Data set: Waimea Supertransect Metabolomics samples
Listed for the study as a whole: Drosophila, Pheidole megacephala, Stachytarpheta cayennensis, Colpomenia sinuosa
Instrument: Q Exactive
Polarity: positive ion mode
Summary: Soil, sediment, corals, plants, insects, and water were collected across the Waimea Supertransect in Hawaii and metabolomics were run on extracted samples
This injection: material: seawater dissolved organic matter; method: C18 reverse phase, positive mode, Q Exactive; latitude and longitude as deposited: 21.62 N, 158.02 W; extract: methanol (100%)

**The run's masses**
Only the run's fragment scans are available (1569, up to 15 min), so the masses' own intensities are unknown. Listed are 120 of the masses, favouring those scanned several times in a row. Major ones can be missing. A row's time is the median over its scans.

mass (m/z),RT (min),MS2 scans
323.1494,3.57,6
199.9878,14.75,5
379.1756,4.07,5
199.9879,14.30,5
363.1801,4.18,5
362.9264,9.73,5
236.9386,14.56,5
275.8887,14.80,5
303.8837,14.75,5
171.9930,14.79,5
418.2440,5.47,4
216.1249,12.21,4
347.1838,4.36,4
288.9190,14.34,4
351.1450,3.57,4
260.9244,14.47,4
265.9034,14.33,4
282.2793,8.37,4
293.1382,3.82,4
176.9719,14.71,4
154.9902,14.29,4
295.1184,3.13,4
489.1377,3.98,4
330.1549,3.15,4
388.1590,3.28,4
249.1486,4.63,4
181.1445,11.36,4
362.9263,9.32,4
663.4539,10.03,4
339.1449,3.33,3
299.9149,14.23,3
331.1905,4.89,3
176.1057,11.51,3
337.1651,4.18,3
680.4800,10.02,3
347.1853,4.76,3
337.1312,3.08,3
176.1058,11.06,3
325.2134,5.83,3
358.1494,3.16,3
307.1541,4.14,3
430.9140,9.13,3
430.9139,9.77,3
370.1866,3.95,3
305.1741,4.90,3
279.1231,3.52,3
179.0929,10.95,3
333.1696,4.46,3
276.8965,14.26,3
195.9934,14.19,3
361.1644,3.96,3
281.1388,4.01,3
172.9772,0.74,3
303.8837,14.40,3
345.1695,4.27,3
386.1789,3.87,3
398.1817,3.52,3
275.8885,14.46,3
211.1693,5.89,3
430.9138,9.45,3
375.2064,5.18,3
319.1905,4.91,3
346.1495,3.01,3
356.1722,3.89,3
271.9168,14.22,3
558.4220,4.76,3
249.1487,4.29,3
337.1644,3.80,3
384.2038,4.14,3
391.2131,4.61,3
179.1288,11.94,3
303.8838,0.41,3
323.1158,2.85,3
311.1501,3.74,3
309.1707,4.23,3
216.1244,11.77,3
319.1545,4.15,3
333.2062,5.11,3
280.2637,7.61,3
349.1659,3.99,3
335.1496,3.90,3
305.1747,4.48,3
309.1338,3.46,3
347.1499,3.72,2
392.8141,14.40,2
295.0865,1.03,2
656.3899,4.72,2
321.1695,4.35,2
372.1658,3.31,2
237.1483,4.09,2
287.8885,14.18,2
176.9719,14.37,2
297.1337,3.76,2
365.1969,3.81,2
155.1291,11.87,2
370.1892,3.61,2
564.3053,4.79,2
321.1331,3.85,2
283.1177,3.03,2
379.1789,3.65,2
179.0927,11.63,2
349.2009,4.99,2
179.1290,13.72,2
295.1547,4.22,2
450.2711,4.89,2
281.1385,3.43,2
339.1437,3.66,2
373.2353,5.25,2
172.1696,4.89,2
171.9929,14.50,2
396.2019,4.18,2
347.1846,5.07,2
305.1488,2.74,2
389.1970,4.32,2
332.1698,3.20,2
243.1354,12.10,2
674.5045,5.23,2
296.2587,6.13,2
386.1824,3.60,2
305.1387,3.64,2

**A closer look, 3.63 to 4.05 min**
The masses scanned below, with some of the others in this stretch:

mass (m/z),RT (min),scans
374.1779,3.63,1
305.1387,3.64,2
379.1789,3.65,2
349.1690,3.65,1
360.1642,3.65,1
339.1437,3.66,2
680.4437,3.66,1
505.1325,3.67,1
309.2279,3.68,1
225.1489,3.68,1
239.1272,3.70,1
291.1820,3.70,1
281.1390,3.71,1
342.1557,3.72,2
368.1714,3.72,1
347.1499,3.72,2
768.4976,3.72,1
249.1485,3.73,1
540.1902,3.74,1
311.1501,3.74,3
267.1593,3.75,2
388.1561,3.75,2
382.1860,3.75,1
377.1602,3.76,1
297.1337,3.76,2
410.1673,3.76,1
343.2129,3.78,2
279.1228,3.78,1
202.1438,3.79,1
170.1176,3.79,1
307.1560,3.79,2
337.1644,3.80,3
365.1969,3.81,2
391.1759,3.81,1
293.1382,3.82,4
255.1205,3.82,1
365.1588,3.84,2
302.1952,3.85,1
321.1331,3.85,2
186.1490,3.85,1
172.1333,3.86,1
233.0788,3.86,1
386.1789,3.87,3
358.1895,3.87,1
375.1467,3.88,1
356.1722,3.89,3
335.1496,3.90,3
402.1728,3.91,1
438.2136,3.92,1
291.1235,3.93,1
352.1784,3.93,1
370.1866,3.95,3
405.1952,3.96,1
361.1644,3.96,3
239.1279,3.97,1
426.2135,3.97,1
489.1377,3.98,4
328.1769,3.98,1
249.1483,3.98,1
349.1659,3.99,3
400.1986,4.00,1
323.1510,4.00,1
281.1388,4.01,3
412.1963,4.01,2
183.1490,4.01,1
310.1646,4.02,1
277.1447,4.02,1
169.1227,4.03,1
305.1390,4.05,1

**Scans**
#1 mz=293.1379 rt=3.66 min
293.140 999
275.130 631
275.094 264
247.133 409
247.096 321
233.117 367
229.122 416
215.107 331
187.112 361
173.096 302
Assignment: Peaks explained: 275.130 C16H19O4+, 247.133 C15H19O3+, 233.117 C14H17O3+, 229.122 C15H17O2+. Ion formula C16H21O5+; adduct and structure open. (p = 0.93)

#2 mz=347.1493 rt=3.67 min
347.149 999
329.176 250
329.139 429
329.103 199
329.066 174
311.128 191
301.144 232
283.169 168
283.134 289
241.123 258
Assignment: Ion formula C19H23O6+; adduct and structure open. (p = 1.00)

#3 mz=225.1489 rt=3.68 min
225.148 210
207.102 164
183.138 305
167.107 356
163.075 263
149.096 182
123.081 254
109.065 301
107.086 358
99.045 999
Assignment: Ion formula C13H21O3+; adduct and structure open. (p = 1.00)

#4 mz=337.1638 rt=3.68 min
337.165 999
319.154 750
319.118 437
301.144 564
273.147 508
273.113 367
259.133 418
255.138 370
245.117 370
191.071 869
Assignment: Ion formula C18H25O6+; adduct and structure open. (p = 0.91)

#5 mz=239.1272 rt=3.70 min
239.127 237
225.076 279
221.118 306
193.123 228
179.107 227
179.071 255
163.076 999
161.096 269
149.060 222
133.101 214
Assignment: Likely formula C13H18O4 ([M+H]+, ion C13H19O4+). (p = 0.72)

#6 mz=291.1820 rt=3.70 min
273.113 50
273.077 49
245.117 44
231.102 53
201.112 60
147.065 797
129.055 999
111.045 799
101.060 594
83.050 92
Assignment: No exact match. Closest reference: dibutyladipate, CCCCOC(=O)CCCCC(=O)OCCCC ([M+H]+ 259.1904), shifted by +31.9898 (+O2). Ion C14H27O6+, neutral C14H26O6. Most simply two more oxygens, position undetermined. The link is tentative.

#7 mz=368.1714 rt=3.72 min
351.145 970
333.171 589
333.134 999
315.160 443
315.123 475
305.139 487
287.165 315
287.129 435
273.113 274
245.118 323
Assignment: Likely formula C18H22O7 ([M+NH4]+, ion C18H26NO7+). (p = 0.95)

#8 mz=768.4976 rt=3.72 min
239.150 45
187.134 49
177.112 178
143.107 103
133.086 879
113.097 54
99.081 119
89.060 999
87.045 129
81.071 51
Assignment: Likely formula C34H70O17 ([M+NH4]+, ion C34H74NO17+). (p = 0.91). Class: Organooxygen compounds.
Ranked candidates for C34H70O17 [M+NH4]+: CCC(CO)(COCCOCCOCCOCCOCCOCCOCCO)COCCOCCOCCOCCOCCOCCOCCO (in silico), p=0.07 | CCC(COCCOCCOCCOCCO)(COCCOCCOCCOCCOCCO)COCCOCCOCCOCCOCCO (in silico), p=0.04 | not listed, p=0.89

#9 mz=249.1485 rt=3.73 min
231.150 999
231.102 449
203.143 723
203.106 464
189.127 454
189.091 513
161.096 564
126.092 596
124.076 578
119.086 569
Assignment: Mass differences fit CH2O2 to 203.143, C2H6O to 203.106, C2H4O2 to 189.127. Assigned product ions: 203.143 C14H19O+, 161.096 C11H13O+, 119.086 C9H11+. Ion formula C15H21O3+; adduct and structure open. (p = 1.00).
Ranked candidates for C15H20O3 [M+H]+: parthenolide, C=C1C(=O)OC2C1CCC(C)=CCCC1(C)OC21, p=0.07 | C=C1C(=O)CC2C3CCC(C(=O)O)C12C(C)(C)C3, p=0.03 | C=C1CCC=C(C)CCC2C(C)C(=O)OC2C1=O, p=0.03 | not listed, p=0.87

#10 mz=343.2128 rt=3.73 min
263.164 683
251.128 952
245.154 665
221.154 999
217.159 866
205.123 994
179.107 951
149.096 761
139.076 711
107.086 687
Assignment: Assigned product ions: 221.154 C14H21O2+, 217.159 C15H21O+, 179.107 C11H15O2+. Likely formula C18H30O6 ([M+H]+, ion C18H31O6+). (p = 0.91)

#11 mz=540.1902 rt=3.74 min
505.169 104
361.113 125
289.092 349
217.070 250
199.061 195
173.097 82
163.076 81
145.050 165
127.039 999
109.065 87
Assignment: Candidate ion formulas, none certain: C25H34NO10S+, score 0.13; C19H35NNaO15+, score 0.09.

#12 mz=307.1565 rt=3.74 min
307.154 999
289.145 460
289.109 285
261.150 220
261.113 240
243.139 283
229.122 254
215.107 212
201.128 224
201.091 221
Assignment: Fragment formulas: 289.145 C17H21O4+, 261.113 C15H17O4+, 243.139 C16H19O2+, 229.122 C15H17O2+, 201.128 C14H17O+, 201.091 C13H13O2+. Likely formula C17H22O5 ([M+H]+, ion C17H23O5+). (p = 0.71).
Ranked candidates for C17H22O5 [M+H]+: Tenulin, CC1CC2OC(=O)C3(C)C2C(OC3(C)O)C2(C)C(=O)C=CC12, p=0.19 | not listed, p=0.81

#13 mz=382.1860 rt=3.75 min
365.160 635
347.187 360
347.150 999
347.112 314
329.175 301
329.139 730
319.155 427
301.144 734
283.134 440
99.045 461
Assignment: Fragment formulas: 347.150 C19H23O6+, 301.144 C18H21O4+. Likely formula C19H24O7 ([M+NH4]+, ion C19H28NO7+). (p = 0.96)

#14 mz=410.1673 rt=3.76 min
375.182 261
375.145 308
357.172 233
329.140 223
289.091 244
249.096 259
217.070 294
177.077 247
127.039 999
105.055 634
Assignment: Small ions: 105.055 C4H9O3+.

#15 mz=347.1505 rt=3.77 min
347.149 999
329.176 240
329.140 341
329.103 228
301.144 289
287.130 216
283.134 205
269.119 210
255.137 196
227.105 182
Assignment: Appears at about the same time as scan 13, and the two masses fit one molecule, C19H24O7, as [M+NH4]+ there and [M+H-H2O]+ here. So this ion is probably C19H23O6+.

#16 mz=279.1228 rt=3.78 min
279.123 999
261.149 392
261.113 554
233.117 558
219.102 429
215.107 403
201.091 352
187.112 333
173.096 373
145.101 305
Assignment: Ion formula C15H19O5+; adduct and structure open. (p = 1.00)

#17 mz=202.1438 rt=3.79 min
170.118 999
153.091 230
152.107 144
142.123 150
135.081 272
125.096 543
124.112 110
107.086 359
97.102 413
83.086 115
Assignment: Likely formula C10H19NO3 ([M+H]+, ion C10H20NO3+). (p = 0.99). Class: Fatty Acyls.
Ranked candidates for C10H19NO3 [M+H]+: methyl 9-amino-9-oxononanoate, COC(=O)CCCCCCCC(N)=O, p=0.42 | 10-amino-10-oxodecanoic acid, NC(=O)CCCCCCCCC(=O)O, p=0.03 | 8-amino-3,6-dimethyl-8-oxooctanoic acid, CC(CCC(C)CC(=O)O)CC(N)=O, p=0.03 | not listed, p=0.52

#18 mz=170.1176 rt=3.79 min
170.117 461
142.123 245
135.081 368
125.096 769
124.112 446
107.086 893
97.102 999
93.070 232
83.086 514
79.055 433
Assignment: Assigned ions: 125.096 C8H13O+, 107.086 C8H11+, 97.102 C7H13+. Ion formula C9H16NO2+; adduct and structure open. May be an in-source fragment. (p = 1.00)

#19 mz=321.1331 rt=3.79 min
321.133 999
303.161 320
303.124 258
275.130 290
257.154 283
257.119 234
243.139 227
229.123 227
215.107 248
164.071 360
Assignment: Mass differences fit H2O to 303.124, CH2O2 to 275.130, CH2O2 + H2O to 257.119. Likely formula C17H20O6 ([M+H]+, ion C17H21O6+). (p = 0.81)

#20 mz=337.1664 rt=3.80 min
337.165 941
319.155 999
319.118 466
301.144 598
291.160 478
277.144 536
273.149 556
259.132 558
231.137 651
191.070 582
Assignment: Likely formula C18H24O6 ([M+H]+, ion C18H25O6+). This scan alone may not settle the call. (p = 0.74).
Ranked candidates for C18H24O6 [M+H]+: COC1OC(=O)C=C2C3(C)CCCC(C)(C(C)=O)C3C(O)C3OC213, p=0.05 | Dihydrotetrodecamycin, CC1OC(=O)C2=C1OC1C(O)C3(O)CCCCC3C(C)(C2=O)C1C, p=0.05 | CCCC1C2=C(CCC3=C(CC1CC)C(=O)OC3O)C(O)OC2=O, p=0.04 | not listed, p=0.86

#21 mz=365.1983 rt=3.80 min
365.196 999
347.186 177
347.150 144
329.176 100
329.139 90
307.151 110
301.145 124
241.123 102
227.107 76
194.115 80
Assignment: Elutes with scan 10, and together they fit one molecule, C18H30O6, as [M+H]+ there and [M+Na]+ here. Without that clue: Tentative composition C20H29O6+. This scan alone may not settle the call. (p = 0.90)

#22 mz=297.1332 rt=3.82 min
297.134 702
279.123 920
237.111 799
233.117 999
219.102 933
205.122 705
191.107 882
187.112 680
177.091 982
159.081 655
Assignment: Assigned ions: 233.117 C14H17O3+, 177.091 C11H13O2+. Likely formula C15H20O6 ([M+H]+, ion C15H21O6+). (p = 0.96)

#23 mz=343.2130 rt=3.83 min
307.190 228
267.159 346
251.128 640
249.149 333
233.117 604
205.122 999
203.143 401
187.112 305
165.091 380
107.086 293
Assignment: Tentative composition C18H31O6+. (p = 0.81)

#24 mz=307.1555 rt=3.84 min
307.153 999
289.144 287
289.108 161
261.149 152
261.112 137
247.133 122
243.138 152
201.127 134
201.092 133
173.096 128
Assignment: Not annotated.

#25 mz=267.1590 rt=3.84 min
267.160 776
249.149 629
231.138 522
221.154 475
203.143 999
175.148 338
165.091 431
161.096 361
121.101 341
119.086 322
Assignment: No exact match. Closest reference: Damsin, C=C1C(=O)OC2C1CCC(C)C1CCC(=O)C12C ([M+H]+ 249.1485), shifted by +18.0106 (+H2O). Ion formula C15H23O4+. Most simply water added: a hydrated form, or a less dehydrated ion of the same compound, position undetermined. The link is tentative.

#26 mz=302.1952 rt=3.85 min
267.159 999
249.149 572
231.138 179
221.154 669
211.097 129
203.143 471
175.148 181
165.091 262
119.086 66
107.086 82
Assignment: Likely formula C15H24O5 ([M+NH4]+, ion C15H28NO5+). (p = 0.97)

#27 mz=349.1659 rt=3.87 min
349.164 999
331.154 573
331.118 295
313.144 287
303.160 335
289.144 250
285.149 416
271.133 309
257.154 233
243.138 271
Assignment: Likely formula C19H24O6 ([M+H]+, ion C19H25O6+). (p = 0.81)

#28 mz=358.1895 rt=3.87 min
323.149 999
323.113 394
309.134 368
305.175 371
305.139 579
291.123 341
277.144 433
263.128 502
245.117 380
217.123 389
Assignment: No confident match or formula.

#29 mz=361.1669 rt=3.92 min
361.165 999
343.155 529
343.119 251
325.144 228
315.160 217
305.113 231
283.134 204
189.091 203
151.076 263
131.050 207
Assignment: Likely formula C20H24O6 ([M+H]+, ion C20H25O6+). This scan alone may not settle the call. (p = 0.72).
Ranked candidates for C20H24O6 [M+H]+: Triptolide, CC(C)C12OC1C1OC13C1(C)CCC4=C(COC4=O)C1CC1OC13C2O, p=0.08 | Quassinol, CC1=C(O)C2OC3(O)C(=O)CC(C)C4CC5OC(=O)C=C1C5(C)C2C43C, p=0.03 | not listed, p=0.89

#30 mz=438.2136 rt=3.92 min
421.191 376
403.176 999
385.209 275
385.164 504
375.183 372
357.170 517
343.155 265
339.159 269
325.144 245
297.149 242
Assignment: Ion formula C22H32NO8+; adduct and structure open. (p = 0.99)

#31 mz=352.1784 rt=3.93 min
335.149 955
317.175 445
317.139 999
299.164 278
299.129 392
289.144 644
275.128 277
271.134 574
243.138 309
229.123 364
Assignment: Likely formula C18H22O6 ([M+NH4]+, ion C18H26NO6+). (p = 0.94)

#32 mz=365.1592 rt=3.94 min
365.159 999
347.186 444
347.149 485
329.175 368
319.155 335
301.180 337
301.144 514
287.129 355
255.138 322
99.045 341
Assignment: Mass differences fit H2O to 347.149, CH2O2 to 319.155, CH2O2 + H2O to 301.144. Likely formula C19H24O7 ([M+H]+, ion C19H25O7+). (p = 0.84)

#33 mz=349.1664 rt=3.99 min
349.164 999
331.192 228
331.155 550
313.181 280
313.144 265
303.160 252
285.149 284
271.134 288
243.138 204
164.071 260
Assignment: Assigned ions: 331.155 C19H23O5+, 313.144 C19H21O4+, 303.160 C18H23O4+, 285.149 C18H21O3+, 271.134 C17H19O3+, 243.138 C16H19O2+. Likely formula C19H24O6 ([M+H]+, ion C19H25O6+). (p = 0.76)

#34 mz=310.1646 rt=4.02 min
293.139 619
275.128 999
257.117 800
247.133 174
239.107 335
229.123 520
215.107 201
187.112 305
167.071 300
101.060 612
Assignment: Fragment formulas: 293.139 C16H21O5+, 275.128 C16H19O4+, 257.117 C16H17O3+, 239.107 C16H15O2+, 229.123 C15H17O2+, 101.060 C5H9O2+. Likely formula C16H20O5 ([M+NH4]+, ion C16H24NO5+). (p = 0.98)

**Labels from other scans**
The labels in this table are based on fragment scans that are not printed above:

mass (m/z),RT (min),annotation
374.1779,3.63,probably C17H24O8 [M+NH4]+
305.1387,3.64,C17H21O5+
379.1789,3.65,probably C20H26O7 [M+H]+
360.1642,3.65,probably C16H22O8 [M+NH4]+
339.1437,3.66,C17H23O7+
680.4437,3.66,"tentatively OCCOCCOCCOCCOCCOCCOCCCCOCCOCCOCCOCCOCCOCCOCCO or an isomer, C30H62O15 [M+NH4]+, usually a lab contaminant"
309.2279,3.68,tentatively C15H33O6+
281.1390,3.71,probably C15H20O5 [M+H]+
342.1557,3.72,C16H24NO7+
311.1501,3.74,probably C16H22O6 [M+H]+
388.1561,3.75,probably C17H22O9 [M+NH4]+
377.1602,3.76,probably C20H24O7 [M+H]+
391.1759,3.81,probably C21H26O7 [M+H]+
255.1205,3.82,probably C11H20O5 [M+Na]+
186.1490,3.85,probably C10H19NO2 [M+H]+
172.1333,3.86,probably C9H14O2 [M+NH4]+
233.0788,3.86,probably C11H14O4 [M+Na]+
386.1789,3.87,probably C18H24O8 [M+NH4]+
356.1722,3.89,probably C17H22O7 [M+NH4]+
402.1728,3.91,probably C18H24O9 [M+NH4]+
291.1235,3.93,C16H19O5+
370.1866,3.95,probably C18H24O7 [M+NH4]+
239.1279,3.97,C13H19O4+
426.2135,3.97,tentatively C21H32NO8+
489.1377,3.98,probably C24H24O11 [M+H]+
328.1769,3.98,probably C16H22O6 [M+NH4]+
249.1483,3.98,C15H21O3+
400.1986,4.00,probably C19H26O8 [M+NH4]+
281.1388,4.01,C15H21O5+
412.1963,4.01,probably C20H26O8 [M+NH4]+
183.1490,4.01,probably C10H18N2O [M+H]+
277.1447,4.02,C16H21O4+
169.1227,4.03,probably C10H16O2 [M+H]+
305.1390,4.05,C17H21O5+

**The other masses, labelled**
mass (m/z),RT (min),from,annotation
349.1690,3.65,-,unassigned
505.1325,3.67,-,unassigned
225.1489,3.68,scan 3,C13H21O3+
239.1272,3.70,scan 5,probably C13H18O4 [M+H]+
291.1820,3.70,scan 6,probably C14H26O6 [M+H]+
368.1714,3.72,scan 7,probably C18H22O7 [M+NH4]+
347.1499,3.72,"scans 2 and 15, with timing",probably [M+H-H2O]+ of the molecule that gives 382.1860 (C19H24O7)
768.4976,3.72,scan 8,probably C34H70O17 [M+NH4]+
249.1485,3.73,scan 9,C15H21O3+
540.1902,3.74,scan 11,unassigned
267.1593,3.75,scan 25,C15H23O4+
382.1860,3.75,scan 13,probably C19H24O7 [M+NH4]+
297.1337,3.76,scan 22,probably C15H20O6 [M+H]+
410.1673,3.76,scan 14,unassigned
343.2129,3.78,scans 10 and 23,probably C18H30O6 [M+H]+
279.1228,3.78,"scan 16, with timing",probably [M+H-H2O]+ of the molecule that gives 297.1337 (C15H20O6)
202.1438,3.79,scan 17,probably C10H19NO3 [M+H]+
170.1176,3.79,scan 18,C9H16NO2+
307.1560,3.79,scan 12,probably C17H22O5 [M+H]+
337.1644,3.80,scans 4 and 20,probably C18H24O6 [M+H]+
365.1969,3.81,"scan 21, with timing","tentatively C20H29O6+, though it may just be [M+Na]+ of the molecule that gives 343.2129 (C18H30O6)"
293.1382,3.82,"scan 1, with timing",probably [M+H-H2O]+ of the molecule that gives 311.1501 (C16H22O6)
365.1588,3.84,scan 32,probably C19H24O7 [M+H]+
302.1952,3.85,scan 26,probably C15H24O5 [M+NH4]+
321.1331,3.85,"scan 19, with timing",probably [M+H-H2O]+ of the molecule that gives 356.1722 (C17H22O7)
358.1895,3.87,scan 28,unassigned
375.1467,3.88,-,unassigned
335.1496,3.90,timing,probably [M+H-H2O]+ of the molecule that gives 370.1866 (C18H24O7)
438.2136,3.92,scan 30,C22H32NO8+
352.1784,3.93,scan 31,probably C18H22O6 [M+NH4]+
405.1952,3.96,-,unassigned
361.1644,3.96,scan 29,probably C20H24O6 [M+H]+
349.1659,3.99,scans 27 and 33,probably C19H24O6 [M+H]+
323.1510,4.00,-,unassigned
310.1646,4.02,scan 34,probably C16H20O5 [M+NH4]+

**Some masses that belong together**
- At 3.74 min, 2 masses probably come from one molecule, C16H22O6: 311.1501 [M+H]+ and 293.1382 [M+H-H2O]+.
- At 3.75 min, 2 masses probably come from one molecule, C19H24O7: 382.1860 [M+NH4]+ and 347.1499 [M+H-H2O]+.
- At 3.76 min, 2 masses probably come from one molecule, C15H20O6: 297.1337 [M+H]+ and 279.1228 [M+H-H2O]+.
- At 3.89 min, 2 masses probably come from one molecule, C17H22O7: 356.1722 [M+NH4]+ and 321.1331 [M+H-H2O]+.
- At 3.95 min, 2 masses probably come from one molecule, C18H24O7: 370.1866 [M+NH4]+ and 335.1496 [M+H-H2O]+.